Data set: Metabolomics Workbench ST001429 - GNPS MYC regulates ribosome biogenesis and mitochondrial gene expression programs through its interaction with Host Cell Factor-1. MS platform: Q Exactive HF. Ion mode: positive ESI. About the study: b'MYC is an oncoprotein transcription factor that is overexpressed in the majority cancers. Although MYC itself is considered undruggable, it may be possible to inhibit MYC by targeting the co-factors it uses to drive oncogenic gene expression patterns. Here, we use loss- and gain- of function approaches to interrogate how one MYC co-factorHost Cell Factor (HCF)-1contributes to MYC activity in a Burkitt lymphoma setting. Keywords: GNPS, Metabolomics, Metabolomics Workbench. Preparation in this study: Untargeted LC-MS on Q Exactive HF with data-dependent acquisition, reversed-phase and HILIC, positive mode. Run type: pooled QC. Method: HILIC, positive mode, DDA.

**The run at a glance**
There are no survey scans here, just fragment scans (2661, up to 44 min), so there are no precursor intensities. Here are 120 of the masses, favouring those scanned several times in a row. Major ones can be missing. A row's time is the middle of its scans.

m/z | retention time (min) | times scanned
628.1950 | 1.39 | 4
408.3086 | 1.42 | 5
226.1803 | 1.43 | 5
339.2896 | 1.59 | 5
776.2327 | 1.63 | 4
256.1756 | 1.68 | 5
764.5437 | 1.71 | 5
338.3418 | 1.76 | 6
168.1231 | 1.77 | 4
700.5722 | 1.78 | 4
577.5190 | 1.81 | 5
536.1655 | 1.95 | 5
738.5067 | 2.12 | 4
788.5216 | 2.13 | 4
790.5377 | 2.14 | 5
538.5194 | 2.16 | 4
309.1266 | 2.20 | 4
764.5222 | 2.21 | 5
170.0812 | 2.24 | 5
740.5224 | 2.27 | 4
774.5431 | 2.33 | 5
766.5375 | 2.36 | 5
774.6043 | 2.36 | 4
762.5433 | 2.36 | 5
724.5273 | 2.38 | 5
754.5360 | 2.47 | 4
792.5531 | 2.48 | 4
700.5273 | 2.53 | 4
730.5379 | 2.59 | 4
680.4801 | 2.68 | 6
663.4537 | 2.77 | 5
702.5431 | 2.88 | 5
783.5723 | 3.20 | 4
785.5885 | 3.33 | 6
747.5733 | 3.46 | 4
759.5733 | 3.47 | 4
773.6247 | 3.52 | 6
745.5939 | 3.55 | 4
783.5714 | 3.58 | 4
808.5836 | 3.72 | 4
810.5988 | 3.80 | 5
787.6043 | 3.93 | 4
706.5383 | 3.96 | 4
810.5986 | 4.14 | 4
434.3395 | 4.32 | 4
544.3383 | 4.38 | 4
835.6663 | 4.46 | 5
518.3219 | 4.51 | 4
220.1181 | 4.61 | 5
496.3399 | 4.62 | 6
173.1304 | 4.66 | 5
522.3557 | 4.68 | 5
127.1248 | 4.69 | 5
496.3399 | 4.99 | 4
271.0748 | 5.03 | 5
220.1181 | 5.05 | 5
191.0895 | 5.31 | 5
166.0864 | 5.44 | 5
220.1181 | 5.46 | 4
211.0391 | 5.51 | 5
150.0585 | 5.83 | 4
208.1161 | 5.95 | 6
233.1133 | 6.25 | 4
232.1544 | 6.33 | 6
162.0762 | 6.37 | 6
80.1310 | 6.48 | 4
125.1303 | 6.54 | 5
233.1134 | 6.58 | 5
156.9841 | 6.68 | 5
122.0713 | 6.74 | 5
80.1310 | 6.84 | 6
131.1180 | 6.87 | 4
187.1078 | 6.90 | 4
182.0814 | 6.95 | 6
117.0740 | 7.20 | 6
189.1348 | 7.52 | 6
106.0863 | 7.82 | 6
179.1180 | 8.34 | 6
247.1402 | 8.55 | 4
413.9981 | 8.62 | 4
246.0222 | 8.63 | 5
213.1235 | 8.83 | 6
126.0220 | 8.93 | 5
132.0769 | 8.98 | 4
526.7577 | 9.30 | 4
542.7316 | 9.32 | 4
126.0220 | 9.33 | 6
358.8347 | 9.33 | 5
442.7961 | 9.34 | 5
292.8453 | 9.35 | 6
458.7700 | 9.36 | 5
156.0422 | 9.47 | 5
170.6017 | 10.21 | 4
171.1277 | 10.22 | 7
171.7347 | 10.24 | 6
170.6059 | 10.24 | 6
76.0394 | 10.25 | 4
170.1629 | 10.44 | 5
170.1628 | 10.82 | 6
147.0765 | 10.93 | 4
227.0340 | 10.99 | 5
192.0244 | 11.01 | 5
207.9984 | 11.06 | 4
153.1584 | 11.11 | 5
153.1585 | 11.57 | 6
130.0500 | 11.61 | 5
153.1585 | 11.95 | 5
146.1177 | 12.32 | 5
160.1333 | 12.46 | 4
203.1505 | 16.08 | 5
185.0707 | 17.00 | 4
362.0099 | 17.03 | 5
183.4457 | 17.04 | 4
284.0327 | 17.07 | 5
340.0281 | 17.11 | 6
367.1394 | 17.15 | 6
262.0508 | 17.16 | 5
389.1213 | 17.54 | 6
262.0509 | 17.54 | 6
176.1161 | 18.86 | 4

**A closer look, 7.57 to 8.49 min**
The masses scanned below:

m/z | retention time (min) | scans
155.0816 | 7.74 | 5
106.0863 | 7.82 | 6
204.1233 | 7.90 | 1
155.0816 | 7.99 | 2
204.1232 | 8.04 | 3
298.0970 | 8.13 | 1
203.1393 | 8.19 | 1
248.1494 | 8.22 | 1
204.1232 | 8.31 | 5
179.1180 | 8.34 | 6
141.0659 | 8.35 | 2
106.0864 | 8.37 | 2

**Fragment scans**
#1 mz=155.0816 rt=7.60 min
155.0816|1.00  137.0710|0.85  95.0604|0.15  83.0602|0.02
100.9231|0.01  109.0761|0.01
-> Ion C7H11N2O2+, likely [M+H]+ of C7H10N2O2; structure open.
Annotated peaks:
  95.0604 = C5H7N2+ loss of C2H4O2
  137.0710 = C7H9N2O+ loss of H2O
  155.0816 = C7H11N2O2+ (precursor)

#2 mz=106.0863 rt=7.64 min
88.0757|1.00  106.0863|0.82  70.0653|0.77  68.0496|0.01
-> Likely Diethanolamine, OCCNCCO (C4H11NO2, [M+H]+). Class: Organonitrogen compounds.
Annotated peaks:
  70.0653 = C4H8N+ loss of 2 H2O
  88.0757 = C4H10NO+ loss of H2O
  106.0863 = C4H12NO2+ (precursor)
Candidates for C4H11NO2 [M+H]+, with the chance of each:
  Diethanolamine, OCCNCCO 0.87
  something else 0.13

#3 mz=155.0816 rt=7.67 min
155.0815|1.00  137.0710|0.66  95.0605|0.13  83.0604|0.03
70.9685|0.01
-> Ion C7H11N2O2+, likely [M+H]+ of C7H10N2O2; structure open.
Annotated peaks:
  83.0604 = C4H7N2+ loss of C3H4O2
  95.0605 = C5H7N2+ loss of C2H4O2
  137.0710 = C7H9N2O+ loss of H2O
  155.0815 = C7H11N2O2+ (precursor)
Candidates for C7H10N2O2 [M+H]+, with the chance of each:
  2-cyclopropyl-4-(hydroxymethyl)-1H-pyrazol-3-one, O=c1c(CO)c[nH]n1C1CC1 0.11
  3a-hydroxy-4,5,6,7-tetrahydro-2H-indazol-3-one, O=C1NN=C2CCCCC12O 0.03
  something else 0.86

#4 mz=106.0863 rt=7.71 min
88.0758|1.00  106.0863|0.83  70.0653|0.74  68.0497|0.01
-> Likely Diethanolamine, OCCNCCO (C4H11NO2, [M+H]+). Class: Organonitrogen compounds.
Annotated peaks:
  70.0653 = C4H8N+ loss of 2 H2O
  88.0758 = C4H10NO+ loss of H2O
  106.0863 = C4H12NO2+ (precursor)
Candidates for C4H11NO2 [M+H]+, with the chance of each:
  Diethanolamine, OCCNCCO 0.87
  something else 0.13

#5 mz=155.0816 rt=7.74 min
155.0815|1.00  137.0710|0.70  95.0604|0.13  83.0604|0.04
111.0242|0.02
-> Ion C7H11N2O2+, likely [M+H]+ of C7H10N2O2; structure open.
Annotated peaks:
  83.0604 = C4H7N2+ loss of C3H4O2
  95.0604 = C5H7N2+ loss of C2H4O2
  137.0710 = C7H9N2O+ loss of H2O
  155.0815 = C7H11N2O2+ (precursor)
Candidates for C7H10N2O2 [M+H]+, with the chance of each:
  1-[5-(1-hydroxyethyl)-1H-imidazol-2-yl]ethanone, CC(=O)c1ncc(C(C)O)[nH]1 0.11
  something else 0.89

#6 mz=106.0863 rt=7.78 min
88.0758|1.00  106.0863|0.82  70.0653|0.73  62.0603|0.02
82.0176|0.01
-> [M+H]+ of C4H11NO2: Diethanolamine, OCCNCCO. Class: Organonitrogen compounds.
Annotated peaks:
  70.0653 = C4H8N+ loss of 2 H2O
  88.0758 = C4H10NO+ loss of H2O
  106.0863 = C4H12NO2+ (precursor)
Candidates for C4H11NO2 [M+H]+, with the chance of each:
  Diethanolamine, OCCNCCO 0.95
  something else 0.05

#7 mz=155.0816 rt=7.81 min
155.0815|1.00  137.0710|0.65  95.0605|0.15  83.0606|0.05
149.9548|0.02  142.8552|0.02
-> Ion C7H11N2O2+, likely [M+H]+ of C7H10N2O2; structure open.
Annotated peaks:
  83.0606 = C4H7N2+ loss of C3H4O2
  95.0605 = C5H7N2+ loss of C2H4O2
  137.0710 = C7H9N2O+ loss of H2O
  155.0815 = C7H11N2O2+ (precursor)
Candidates for C7H10N2O2 [M+H]+, with the chance of each:
  N-(1-hydroxy-3,5-dimethyl-4-pyridinylidene)hydroxylamine, Cc1cn(O)cc(C)c1=NO 0.04
  5-(hydroxymethyl)-4,6-dimethyl-1H-pyrimidin-2-one, Cc1nc(=O)[nH]c(C)c1CO 0.03
  3a-hydroxy-4,5,6,7-tetrahydro-2H-indazol-3-one, O=C1NN=C2CCCCC12O 0.03
  something else 0.90

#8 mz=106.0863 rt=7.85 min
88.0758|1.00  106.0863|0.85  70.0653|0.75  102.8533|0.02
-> Ion C4H12NO2+, likely [M+H]+ of C4H11NO2; structure open.
Annotated peaks:
  70.0653 = C4H8N+ loss of 2 H2O
  88.0758 = C4H10NO+ loss of H2O
  106.0863 = C4H12NO2+ (precursor)
Candidates for C4H11NO2 [M+H]+, with the chance of each:
  Diethanolamine, OCCNCCO 0.32
  1-aminobutane-1,3-diol, CC(O)CC(N)O 0.11
  1-[hydroxy(methyl)amino]propan-2-ol, CC(O)CN(C)O 0.06
  something else 0.51

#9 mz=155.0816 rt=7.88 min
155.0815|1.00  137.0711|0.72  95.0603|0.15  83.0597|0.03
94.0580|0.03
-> Ion C7H11N2O2+, likely [M+H]+ of C7H10N2O2; structure open.
Annotated peaks:
  83.0597 = C4H7N2+ loss of C3H4O2
  95.0603 = C5H7N2+ loss of C2H4O2
  137.0711 = C7H9N2O+ loss of H2O
  155.0815 = C7H11N2O2+ (precursor)

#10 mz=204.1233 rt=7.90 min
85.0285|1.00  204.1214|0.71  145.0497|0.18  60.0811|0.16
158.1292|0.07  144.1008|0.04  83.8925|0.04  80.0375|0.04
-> Precursor loses C3H9N to 145.0497. Ranked ion formulas (unconfirmed): C9H18NO4+ 0.71. If C9H18NO4+: fragment formulas: 145.0497 C6H9O4+, 85.0285 C4H5O2+, 60.0811 C3H10N+. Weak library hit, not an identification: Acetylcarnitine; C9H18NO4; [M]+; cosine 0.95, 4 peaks.

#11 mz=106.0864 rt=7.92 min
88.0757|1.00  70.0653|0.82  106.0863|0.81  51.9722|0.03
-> Ion C4H12NO2+, likely [M+H]+ of C4H11NO2; structure open.
Annotated peaks:
  70.0653 = C4H8N+ loss of 2 H2O
  88.0757 = C4H10NO+ loss of H2O
  106.0863 = C4H12NO2+ (precursor)
Candidates for C4H11NO2 [M+H]+, with the chance of each:
  Diethanolamine, OCCNCCO 0.32
  1-amino-2-methylpropane-1,2-diol, CC(C)(O)C(N)O 0.16
  1-aminobutane-1,3-diol, CC(O)CC(N)O 0.06
  something else 0.46

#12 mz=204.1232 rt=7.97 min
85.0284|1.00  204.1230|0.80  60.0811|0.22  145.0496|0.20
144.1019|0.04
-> The ion is C9H18NO4+. Class: Carboxylic acids and derivatives.
Annotated peaks:
  60.0811 = C3H10N+
  85.0284 = C4H5O2+
  145.0496 = C6H9O4+ loss of C3H9N
  204.1230 = C9H18NO4+ (precursor)

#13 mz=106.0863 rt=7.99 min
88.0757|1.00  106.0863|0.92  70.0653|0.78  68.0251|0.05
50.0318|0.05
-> Ion C4H12NO2+, likely [M+H]+ of C4H11NO2; structure open.
Annotated peaks:
  70.0653 = C4H8N+ loss of 2 H2O
  88.0757 = C4H10NO+ loss of H2O
  106.0863 = C4H12NO2+ (precursor)
Candidates for C4H11NO2 [M+H]+, with the chance of each:
  Diethanolamine, OCCNCCO 0.11
  1-aminobutane-1,3-diol, CC(O)CC(N)O 0.06
  1-[hydroxy(methyl)amino]propan-2-ol, CC(O)CN(C)O 0.05
  1-(methylamino)propane-2,2-diol, CNCC(C)(O)O 0.03
  Threoninol, CC(O)C(N)CO 0.03
  something else 0.72

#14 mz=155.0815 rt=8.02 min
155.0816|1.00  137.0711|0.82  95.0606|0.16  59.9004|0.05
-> Ion C7H11N2O2+, likely [M+H]+ of C7H10N2O2; structure open.
Annotated peaks:
  95.0606 = C5H7N2+ loss of C2H4O2
  137.0711 = C7H9N2O+ loss of H2O
  155.0816 = C7H11N2O2+ (precursor)
Candidates for C7H10N2O2 [M+H]+, with the chance of each:
  4-hydroxyimino-3-iminocyclohexane-1-carbaldehyde, N=C1CC(C=O)CCC1=NO 0.11
  3a-hydroxy-4,5,6,7-tetrahydro-2H-indazol-3-one, O=C1NN=C2CCCCC12O 0.03
  something else 0.86

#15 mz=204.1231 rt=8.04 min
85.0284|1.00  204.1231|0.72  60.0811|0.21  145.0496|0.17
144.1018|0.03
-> The ion is C9H18NO4+. Class: Carboxylic acids and derivatives.
Annotated peaks:
  60.0811 = C3H10N+
  85.0284 = C4H5O2+
  145.0496 = C6H9O4+ loss of C3H9N
  204.1231 = C9H18NO4+ (precursor)

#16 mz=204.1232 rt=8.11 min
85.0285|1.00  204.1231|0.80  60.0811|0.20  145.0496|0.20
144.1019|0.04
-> The ion is C9H18NO4+. Class: Carboxylic acids and derivatives.
Annotated peaks:
  60.0811 = C3H10N+
  85.0285 = C4H5O2+
  145.0496 = C6H9O4+ loss of C3H9N
  204.1231 = C9H18NO4+ (precursor)

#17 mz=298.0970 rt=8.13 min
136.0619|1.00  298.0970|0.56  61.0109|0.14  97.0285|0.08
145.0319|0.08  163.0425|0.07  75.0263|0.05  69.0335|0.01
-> C11H15N5O3S, seen as [M+H]+. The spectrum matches 5'-methylthioadenosine, CSCC1OC(n2cnc3c(N)ncnc32)C(O)C1O (MSI level 2). Belongs to Nucleosides, nucleotides, and analogues > 5-deoxyribonucleosides.
Annotated peaks:
  61.0109 = C2H5S+
  75.0263 = C3H7S+
  97.0285 = C5H5O2+
  136.0619 = C5H6N5+ protonated adenine
  145.0319 = C6H9O2S+
  163.0425 = C6H11O3S+
  298.0970 = C11H16N5O3S+ (precursor)

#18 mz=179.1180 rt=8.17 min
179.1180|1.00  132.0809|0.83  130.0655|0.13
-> The ion is C10H15N2O+. Class: Pyridines and derivatives.
Annotated peaks:
  130.0655 = C9H8N+
  132.0809 = C9H10N+ loss of CH5NO
  179.1180 = C10H15N2O+ (precursor)

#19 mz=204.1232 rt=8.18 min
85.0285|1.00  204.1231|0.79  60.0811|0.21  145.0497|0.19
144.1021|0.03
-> The ion is C9H18NO4+. Class: Carboxylic acids and derivatives.
Annotated peaks:
  60.0811 = C3H10N+
  85.0285 = C4H5O2+
  145.0497 = C6H9O4+ loss of C3H9N
  204.1231 = C9H18NO4+ (precursor)

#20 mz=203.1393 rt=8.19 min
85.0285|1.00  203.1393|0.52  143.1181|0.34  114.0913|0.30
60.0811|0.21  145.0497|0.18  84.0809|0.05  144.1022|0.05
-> The ion is C9H19N2O3+.
Annotated peaks:
  60.0811 = C3H10N+
  84.0809 = C5H10N+
  85.0285 = C4H5O2+
  114.0913 = C6H12NO+ loss of C3H7NO2
  143.1181 = C7H15N2O+ loss of C2H4O2
  144.1022 = C7H14NO2+ loss of C2H5NO
  203.1393 = C9H19N2O3+ (precursor)

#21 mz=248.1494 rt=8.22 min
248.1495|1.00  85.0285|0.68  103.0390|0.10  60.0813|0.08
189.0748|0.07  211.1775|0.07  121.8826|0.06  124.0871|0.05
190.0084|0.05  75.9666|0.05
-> Level 3: CAR 4:0;O | C11H21NO5 | [M+H]+.
Annotated peaks:
  60.0813 = C3H10N+
  85.0285 = C4H5O2+
  103.0390 = C4H7O3+
  248.1495 = C11H22NO5+ (precursor)

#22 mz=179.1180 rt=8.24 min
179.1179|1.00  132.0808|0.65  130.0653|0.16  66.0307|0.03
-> The ion is C10H15N2O+. Class: Pyridines and derivatives.
Annotated peaks:
  130.0653 = C9H8N+
  132.0808 = C9H10N+ loss of CH5NO
  179.1179 = C10H15N2O+ (precursor)

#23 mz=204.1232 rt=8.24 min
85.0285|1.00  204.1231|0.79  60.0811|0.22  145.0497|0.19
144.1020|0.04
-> The ion is C9H18NO4+. Class: Carboxylic acids and derivatives.
Annotated peaks:
  60.0811 = C3H10N+
  85.0285 = C4H5O2+
  144.1020 = C7H14NO2+ loss of C2H4O2
  145.0497 = C6H9O4+ loss of C3H9N
  204.1231 = C9H18NO4+ (precursor)

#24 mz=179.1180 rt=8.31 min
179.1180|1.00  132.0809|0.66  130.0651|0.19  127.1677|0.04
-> The ion is C10H15N2O+.
Annotated peaks:
  130.0651 = C9H8N+
  132.0809 = C9H10N+ loss of CH5NO
  179.1180 = C10H15N2O+ (precursor)

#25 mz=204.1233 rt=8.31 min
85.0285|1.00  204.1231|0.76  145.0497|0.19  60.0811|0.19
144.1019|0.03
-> The ion is C9H18NO4+. Class: Carboxylic acids and derivatives.
Annotated peaks:
  60.0811 = C3H10N+
  85.0285 = C4H5O2+
  145.0497 = C6H9O4+ loss of C3H9N
  204.1231 = C9H18NO4+ (precursor)

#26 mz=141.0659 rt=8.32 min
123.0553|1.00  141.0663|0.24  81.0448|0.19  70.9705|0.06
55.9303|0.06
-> Ion C6H9N2O2+, likely [M+H]+ of C6H8N2O2; structure open.
Annotated peaks:
  81.0448 = C4H5N2+ loss of C2H4O2
  123.0553 = C6H7N2O+ loss of H2O
  141.0663 = C6H9N2O2+ (precursor)
Candidates for C6H8N2O2 [M+H]+, with the chance of each:
  imidazole propionate, O=C(O)CCc1c[nH]cn1 0.33
  3-(1H-imidazol-2-yl)propanoic acid, O=C(O)CCc1ncc[nH]1 0.03
  something else 0.64

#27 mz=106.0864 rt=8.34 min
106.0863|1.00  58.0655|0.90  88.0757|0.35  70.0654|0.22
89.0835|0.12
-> Likely Diethanolamine, OCCNCCO (C4H11NO2, [M+H]+).
Annotated peaks:
  58.0655 = C3H8N+ loss of CH4O2
  70.0654 = C4H8N+ loss of 2 H2O
  88.0757 = C4H10NO+ loss of H2O
  106.0863 = C4H12NO2+ (precursor)
Candidates for C4H11NO2 [M+H]+, with the chance of each:
  Diethanolamine, OCCNCCO 0.78
  something else 0.22

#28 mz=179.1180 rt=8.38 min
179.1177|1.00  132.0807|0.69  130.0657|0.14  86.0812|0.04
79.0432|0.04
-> The ion is C10H15N2O+.
Annotated peaks:
  130.0657 = C9H8N+
  132.0807 = C9H10N+ loss of CH5NO
  179.1177 = C10H15N2O+ (precursor)

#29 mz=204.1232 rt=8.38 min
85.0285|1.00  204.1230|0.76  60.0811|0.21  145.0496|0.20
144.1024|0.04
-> The ion is C9H18NO4+. Class: Carboxylic acids and derivatives.
Annotated peaks:
  60.0811 = C3H10N+
  85.0285 = C4H5O2+
  145.0496 = C6H9O4+ loss of C3H9N
  204.1230 = C9H18NO4+ (precursor)

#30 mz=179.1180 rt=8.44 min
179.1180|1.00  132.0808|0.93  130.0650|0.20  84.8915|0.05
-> The ion is C10H15N2O+.
Annotated peaks:
  130.0650 = C9H8N+
  132.0808 = C9H10N+ loss of CH5NO
  179.1180 = C10H15N2O+ (precursor)

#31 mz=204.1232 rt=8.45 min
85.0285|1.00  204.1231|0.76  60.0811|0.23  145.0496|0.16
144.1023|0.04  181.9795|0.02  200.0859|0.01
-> The ion is C9H18NO4+. Class: Carboxylic acids and derivatives.
Annotated peaks:
  60.0811 = C3H10N+
  85.0285 = C4H5O2+
  145.0496 = C6H9O4+ loss of C3H9N
  204.1231 = C9H18NO4+ (precursor)

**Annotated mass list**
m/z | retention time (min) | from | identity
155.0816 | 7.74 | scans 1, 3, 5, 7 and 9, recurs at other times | probably C7H10N2O2 [M+H]+ (perhaps background, or a peak's tail)
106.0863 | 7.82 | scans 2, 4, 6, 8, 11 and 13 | likely Diethanolamine, C4H11NO2 [M+H]+, usually a lab contaminant
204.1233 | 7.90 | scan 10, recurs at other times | unknown (perhaps background, or a peak's tail)
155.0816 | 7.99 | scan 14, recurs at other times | probably C7H10N2O2 [M+H]+ (perhaps background, or a peak's tail)
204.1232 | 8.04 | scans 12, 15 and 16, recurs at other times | C9H18NO4+ (perhaps background, or a peak's tail)
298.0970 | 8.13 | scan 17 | putatively 5'-methylthioadenosine, C11H15N5O3S [M+H]+
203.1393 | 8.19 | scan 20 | C9H19N2O3+
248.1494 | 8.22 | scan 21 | CAR 4:0;O, C11H21NO5 [M+H]+
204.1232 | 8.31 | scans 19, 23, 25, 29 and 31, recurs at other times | C9H18NO4+ (perhaps background, or a peak's tail)
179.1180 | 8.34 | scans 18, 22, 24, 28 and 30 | C10H15N2O+
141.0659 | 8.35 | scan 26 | probably C6H8N2O2 [M+H]+
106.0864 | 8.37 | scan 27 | likely Diethanolamine, C4H11NO2 [M+H]+, usually a lab contaminant